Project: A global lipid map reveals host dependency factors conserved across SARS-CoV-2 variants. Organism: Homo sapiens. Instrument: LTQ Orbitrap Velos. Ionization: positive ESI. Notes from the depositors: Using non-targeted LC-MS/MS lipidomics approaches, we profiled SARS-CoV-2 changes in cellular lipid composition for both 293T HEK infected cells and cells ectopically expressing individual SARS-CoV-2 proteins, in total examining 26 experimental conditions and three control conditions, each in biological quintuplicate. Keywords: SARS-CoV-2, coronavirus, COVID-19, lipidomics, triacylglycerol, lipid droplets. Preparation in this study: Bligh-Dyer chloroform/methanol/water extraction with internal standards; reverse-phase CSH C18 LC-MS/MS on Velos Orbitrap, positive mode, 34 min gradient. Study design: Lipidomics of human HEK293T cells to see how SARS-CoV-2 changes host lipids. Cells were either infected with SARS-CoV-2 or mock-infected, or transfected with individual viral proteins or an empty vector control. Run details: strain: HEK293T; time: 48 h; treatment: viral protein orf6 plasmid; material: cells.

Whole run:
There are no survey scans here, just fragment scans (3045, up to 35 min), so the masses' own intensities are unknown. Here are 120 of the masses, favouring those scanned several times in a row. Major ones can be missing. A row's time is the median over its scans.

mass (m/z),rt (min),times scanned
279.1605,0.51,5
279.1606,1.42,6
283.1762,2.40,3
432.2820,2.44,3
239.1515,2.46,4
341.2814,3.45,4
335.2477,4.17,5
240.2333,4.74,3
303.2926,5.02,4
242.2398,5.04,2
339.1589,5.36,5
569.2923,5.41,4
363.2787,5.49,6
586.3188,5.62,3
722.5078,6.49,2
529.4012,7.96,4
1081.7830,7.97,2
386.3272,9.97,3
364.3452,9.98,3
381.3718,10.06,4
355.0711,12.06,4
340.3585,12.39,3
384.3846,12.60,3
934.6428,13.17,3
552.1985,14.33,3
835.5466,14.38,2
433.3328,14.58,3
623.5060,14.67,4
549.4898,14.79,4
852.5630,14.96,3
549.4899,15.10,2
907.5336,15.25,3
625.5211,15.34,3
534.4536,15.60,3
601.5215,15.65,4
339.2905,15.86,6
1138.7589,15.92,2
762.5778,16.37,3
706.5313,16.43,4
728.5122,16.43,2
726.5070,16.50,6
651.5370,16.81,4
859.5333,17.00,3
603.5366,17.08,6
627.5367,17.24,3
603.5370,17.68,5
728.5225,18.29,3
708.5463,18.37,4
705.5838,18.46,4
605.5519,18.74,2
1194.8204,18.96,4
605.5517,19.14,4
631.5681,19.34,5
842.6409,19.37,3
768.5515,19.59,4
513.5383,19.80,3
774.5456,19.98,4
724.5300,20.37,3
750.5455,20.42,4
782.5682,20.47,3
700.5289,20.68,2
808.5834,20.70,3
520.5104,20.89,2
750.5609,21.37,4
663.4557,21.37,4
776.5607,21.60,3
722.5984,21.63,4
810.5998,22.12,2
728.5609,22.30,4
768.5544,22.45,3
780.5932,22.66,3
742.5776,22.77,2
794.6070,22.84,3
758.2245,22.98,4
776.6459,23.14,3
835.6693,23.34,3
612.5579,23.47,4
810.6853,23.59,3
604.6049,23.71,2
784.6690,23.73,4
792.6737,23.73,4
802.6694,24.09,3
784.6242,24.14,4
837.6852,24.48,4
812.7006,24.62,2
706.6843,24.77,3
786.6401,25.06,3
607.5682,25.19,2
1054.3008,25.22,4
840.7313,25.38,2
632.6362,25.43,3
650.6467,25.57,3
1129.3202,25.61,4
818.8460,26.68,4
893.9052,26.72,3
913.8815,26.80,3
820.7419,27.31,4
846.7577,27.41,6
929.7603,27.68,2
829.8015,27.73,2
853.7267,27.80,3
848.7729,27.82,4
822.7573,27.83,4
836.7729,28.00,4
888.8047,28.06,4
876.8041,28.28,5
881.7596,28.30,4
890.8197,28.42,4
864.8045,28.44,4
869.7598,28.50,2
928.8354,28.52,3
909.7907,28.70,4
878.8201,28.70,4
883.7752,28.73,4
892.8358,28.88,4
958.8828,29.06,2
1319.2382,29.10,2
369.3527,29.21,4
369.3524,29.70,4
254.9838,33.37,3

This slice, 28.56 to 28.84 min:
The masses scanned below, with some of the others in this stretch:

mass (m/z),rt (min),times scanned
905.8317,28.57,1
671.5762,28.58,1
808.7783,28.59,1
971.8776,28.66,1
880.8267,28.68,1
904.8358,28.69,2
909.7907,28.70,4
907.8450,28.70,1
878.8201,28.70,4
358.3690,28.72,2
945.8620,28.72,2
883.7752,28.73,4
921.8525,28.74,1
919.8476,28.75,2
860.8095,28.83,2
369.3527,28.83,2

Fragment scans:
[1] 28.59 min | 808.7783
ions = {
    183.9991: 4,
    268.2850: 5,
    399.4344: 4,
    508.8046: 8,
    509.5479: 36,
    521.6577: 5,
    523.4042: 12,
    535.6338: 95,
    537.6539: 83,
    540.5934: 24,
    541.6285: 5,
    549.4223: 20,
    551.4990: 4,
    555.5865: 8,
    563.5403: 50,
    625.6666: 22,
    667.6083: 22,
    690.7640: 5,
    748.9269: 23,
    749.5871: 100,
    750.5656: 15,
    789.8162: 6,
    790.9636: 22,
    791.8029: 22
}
Best ion formula, uncertain: C51H102NO5+.

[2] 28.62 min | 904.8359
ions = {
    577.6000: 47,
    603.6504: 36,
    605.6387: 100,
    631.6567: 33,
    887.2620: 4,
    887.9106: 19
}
Ion formula C57H110NO6+; adduct and structure open. This scan alone may not settle the call.

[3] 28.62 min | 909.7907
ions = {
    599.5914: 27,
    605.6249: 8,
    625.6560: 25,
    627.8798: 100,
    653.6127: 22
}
Ion formula C57H106NaO6+; adduct and structure open. This scan alone may not settle the call.

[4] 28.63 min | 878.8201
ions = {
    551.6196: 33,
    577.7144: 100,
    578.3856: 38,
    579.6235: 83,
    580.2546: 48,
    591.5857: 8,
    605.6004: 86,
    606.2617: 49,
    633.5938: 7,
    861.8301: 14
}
Best ion formula, uncertain: C55H108NO6+.

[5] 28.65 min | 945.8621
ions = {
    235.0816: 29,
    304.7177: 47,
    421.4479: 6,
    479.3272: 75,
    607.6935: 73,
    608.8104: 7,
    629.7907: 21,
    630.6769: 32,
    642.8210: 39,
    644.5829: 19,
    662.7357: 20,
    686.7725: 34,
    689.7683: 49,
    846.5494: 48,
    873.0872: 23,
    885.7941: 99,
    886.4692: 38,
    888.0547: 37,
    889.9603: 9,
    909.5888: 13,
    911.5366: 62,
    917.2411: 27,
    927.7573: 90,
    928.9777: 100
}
Best ion formula, uncertain: C59H113N2O6+. Another ion of the same compound would help confirm this.

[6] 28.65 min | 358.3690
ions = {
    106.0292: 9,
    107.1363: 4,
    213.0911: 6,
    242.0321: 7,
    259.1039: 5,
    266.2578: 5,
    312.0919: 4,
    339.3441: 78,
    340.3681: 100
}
Best ion formula, uncertain: C22H48NO2+. This scan alone may not settle the call. Some main peaks are unassigned, so the spectrum may be mixed.

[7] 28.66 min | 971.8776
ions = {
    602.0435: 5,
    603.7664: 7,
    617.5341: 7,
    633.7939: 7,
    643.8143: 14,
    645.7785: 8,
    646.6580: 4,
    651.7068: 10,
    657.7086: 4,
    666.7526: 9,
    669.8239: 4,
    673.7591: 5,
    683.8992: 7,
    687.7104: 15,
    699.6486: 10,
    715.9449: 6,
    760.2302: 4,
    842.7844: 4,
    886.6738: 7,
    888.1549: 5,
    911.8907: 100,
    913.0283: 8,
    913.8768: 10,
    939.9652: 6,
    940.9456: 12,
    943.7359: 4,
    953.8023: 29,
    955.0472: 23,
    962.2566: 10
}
Best ion formula, uncertain: C61H115N2O6+. Another ion of the same compound would help confirm this.

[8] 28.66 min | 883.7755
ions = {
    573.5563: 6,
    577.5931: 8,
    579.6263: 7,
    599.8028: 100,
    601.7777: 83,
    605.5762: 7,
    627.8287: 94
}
Ion formula C55H104NaO6+; adduct and structure open. This scan alone may not settle the call. Some main peaks are unassigned, so the spectrum may be mixed.

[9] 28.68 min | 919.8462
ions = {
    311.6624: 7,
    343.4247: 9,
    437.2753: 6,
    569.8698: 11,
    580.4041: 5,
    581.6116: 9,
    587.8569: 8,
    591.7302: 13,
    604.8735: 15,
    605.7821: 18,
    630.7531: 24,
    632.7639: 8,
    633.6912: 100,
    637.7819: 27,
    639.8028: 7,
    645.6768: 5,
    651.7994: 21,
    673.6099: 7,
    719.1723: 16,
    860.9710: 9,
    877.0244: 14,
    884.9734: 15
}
Best ion formula, uncertain: C57H111N2O6+. Another ion of the same compound would help confirm this.

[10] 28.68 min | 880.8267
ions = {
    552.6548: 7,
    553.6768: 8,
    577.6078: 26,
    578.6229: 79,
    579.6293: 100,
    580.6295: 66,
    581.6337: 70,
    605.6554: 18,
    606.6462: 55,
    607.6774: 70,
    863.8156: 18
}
Best ion formula, uncertain: C55H108NO6+. The selected precursor is its M+2 isotope peak.

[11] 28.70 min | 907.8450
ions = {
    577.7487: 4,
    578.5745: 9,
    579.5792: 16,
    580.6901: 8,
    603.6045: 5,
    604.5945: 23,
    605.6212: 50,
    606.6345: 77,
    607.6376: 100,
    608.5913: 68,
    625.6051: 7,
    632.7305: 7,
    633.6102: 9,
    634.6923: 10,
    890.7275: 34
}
Best ion formula, uncertain: C56H111N2O6+. Another ion of the same compound would help confirm this.

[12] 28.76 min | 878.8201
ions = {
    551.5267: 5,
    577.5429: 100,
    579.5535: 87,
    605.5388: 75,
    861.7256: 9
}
Best ion formula, uncertain: C55H108NO6+.

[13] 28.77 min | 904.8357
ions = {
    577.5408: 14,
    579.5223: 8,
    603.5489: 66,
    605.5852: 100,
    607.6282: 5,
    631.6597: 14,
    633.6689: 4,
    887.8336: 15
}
Best ion formula, uncertain: C57H110NO6+.

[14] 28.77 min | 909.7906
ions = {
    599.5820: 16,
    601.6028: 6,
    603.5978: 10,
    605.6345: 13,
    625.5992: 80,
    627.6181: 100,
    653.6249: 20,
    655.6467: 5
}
Ion formula C57H106NaO6+; adduct and structure open. This scan alone may not settle the call. Some main peaks are unassigned, so the spectrum may be mixed.

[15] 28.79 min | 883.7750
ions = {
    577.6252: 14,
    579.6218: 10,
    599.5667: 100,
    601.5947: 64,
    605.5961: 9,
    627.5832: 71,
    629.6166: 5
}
Ion formula C55H104NaO6+; adduct and structure open. This scan alone may not settle the call.

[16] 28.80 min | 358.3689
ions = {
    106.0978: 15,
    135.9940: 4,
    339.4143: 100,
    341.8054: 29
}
Ion formula C22H48NO2+; adduct and structure open. Some main peaks are unassigned, so the spectrum may be mixed.

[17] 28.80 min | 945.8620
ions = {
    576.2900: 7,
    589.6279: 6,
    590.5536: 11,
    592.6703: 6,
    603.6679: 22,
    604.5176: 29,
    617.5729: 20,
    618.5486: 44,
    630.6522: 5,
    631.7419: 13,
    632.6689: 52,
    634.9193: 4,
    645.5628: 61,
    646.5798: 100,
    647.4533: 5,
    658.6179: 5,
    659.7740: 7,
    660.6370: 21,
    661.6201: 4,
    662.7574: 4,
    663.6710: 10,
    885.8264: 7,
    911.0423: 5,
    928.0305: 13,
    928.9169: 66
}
Best ion formula, uncertain: C59H113N2O6+. Another ion of the same compound would help confirm this.

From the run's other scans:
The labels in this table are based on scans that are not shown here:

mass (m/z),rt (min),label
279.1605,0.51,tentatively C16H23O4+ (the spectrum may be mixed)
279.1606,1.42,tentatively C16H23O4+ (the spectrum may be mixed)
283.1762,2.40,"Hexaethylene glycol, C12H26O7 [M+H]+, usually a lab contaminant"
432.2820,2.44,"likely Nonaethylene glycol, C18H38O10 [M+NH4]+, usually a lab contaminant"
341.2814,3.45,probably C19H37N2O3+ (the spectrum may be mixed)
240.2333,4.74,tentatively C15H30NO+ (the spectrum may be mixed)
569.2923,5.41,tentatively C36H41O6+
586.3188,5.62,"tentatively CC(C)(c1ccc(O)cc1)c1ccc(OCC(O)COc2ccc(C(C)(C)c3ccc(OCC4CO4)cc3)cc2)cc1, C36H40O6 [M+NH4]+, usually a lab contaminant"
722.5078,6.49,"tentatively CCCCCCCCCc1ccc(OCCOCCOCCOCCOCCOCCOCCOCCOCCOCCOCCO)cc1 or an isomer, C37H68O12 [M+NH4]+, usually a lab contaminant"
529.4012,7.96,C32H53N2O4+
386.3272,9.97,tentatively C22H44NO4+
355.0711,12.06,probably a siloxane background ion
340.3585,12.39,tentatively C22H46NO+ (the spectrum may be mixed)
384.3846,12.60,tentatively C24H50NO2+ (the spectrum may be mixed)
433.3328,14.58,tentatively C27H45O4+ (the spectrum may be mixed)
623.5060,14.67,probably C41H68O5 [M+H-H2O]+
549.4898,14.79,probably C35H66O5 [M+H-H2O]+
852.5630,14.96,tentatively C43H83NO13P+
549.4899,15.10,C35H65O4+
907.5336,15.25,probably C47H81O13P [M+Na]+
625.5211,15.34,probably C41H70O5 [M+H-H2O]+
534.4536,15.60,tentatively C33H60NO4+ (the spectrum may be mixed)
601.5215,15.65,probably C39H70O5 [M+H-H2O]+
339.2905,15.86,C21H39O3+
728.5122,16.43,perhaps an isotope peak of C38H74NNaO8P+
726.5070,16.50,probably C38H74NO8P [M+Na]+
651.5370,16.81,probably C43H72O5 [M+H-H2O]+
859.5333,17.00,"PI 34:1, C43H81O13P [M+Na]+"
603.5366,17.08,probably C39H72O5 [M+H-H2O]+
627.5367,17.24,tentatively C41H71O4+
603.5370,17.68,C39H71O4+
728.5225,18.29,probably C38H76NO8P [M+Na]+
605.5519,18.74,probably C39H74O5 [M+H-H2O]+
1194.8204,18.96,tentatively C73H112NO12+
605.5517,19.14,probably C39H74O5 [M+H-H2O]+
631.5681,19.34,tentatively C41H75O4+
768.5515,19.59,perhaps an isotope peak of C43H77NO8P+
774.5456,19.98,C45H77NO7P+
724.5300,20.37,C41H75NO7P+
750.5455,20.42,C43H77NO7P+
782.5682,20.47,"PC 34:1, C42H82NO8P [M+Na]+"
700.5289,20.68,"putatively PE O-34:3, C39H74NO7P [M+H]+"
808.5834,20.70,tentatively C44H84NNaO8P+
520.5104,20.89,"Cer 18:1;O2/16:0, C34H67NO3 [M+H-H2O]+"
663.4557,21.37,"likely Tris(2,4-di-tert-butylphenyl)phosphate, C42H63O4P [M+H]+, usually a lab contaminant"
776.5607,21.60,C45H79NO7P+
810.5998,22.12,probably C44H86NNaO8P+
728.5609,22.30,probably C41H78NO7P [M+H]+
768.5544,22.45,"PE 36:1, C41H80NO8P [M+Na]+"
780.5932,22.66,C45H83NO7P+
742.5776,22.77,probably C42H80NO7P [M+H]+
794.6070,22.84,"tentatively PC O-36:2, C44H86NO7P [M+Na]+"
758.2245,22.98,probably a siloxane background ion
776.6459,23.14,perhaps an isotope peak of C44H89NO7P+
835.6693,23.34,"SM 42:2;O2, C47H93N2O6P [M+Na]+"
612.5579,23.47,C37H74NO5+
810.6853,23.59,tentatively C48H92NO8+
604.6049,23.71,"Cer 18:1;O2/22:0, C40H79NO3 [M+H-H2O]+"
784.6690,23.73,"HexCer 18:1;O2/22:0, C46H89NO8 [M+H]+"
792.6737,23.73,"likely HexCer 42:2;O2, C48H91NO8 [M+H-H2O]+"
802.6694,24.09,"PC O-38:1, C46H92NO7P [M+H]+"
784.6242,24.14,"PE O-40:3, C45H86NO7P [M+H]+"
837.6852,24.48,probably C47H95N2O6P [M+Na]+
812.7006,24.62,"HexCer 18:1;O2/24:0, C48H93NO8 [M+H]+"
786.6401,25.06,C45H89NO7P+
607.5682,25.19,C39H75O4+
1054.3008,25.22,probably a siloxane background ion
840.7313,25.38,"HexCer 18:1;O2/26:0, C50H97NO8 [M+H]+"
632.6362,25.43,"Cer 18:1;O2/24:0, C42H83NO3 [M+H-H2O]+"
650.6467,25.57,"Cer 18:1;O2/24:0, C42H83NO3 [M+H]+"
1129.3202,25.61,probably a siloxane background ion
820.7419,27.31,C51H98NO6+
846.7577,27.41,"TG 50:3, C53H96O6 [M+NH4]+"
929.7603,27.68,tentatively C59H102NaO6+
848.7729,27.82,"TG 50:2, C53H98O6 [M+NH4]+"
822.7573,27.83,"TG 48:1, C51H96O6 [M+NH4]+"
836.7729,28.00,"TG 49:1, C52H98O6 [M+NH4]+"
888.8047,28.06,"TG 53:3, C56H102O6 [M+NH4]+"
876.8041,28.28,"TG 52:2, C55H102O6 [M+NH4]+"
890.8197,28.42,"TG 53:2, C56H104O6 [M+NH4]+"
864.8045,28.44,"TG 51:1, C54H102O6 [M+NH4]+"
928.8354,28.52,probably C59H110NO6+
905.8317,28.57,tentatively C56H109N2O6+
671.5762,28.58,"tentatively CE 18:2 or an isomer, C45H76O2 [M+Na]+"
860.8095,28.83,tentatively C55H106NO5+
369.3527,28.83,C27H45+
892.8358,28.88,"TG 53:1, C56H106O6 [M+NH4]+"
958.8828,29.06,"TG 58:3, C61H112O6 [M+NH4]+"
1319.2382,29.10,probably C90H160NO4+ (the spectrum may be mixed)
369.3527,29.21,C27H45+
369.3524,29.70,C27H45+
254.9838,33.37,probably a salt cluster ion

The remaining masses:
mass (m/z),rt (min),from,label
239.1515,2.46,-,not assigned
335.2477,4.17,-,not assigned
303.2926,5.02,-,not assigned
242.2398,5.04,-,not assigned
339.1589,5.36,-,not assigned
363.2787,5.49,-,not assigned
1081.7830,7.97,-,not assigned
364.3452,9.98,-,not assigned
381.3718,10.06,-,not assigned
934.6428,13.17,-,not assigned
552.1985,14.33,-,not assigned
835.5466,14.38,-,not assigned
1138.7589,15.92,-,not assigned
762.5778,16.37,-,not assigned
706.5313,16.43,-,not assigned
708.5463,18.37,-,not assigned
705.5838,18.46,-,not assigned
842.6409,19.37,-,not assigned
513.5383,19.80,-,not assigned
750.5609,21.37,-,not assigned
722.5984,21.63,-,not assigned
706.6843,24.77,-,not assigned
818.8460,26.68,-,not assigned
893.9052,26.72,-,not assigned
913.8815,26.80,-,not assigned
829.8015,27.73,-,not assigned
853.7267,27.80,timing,probably [M+Na]+ of the molecule that gives 848.7729 (TG 50:2)
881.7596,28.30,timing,probably [M+Na]+ of the molecule that gives 876.8041 (TG 52:2)
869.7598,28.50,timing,probably [M+Na]+ of the molecule that gives 864.8045 (TG 51:1)
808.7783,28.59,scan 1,tentatively C51H102NO5+
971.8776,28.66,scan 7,tentatively C61H115N2O6+
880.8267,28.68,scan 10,perhaps an isotope peak of C55H108NO6+
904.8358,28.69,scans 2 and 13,probably C57H110NO6+
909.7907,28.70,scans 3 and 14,probably C57H106NaO6+
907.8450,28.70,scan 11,tentatively C56H111N2O6+
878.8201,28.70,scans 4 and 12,tentatively C55H108NO6+
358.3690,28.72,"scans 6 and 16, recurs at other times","tentatively C22H48NO2+ (the spectrum may be mixed) (perhaps background, or a peak's tail)"
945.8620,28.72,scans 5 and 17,tentatively C59H113N2O6+
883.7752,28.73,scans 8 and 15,probably C55H104NaO6+ (the spectrum may be mixed)
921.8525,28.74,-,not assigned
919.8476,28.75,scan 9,tentatively C57H111N2O6+

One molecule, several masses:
- At 27.82 min, 2 masses probably come from one molecule, TG 50:2 (C53H98O6): 848.7729 [M+NH4]+ and 853.7267 [M+Na]+.
- At 28.28 min, 2 masses probably come from one molecule, TG 52:2 (C55H102O6): 876.8041 [M+NH4]+ and 881.7596 [M+Na]+.
- At 28.44 min, 2 masses probably come from one molecule, TG 51:1 (C54H102O6): 864.8045 [M+NH4]+ and 869.7598 [M+Na]+.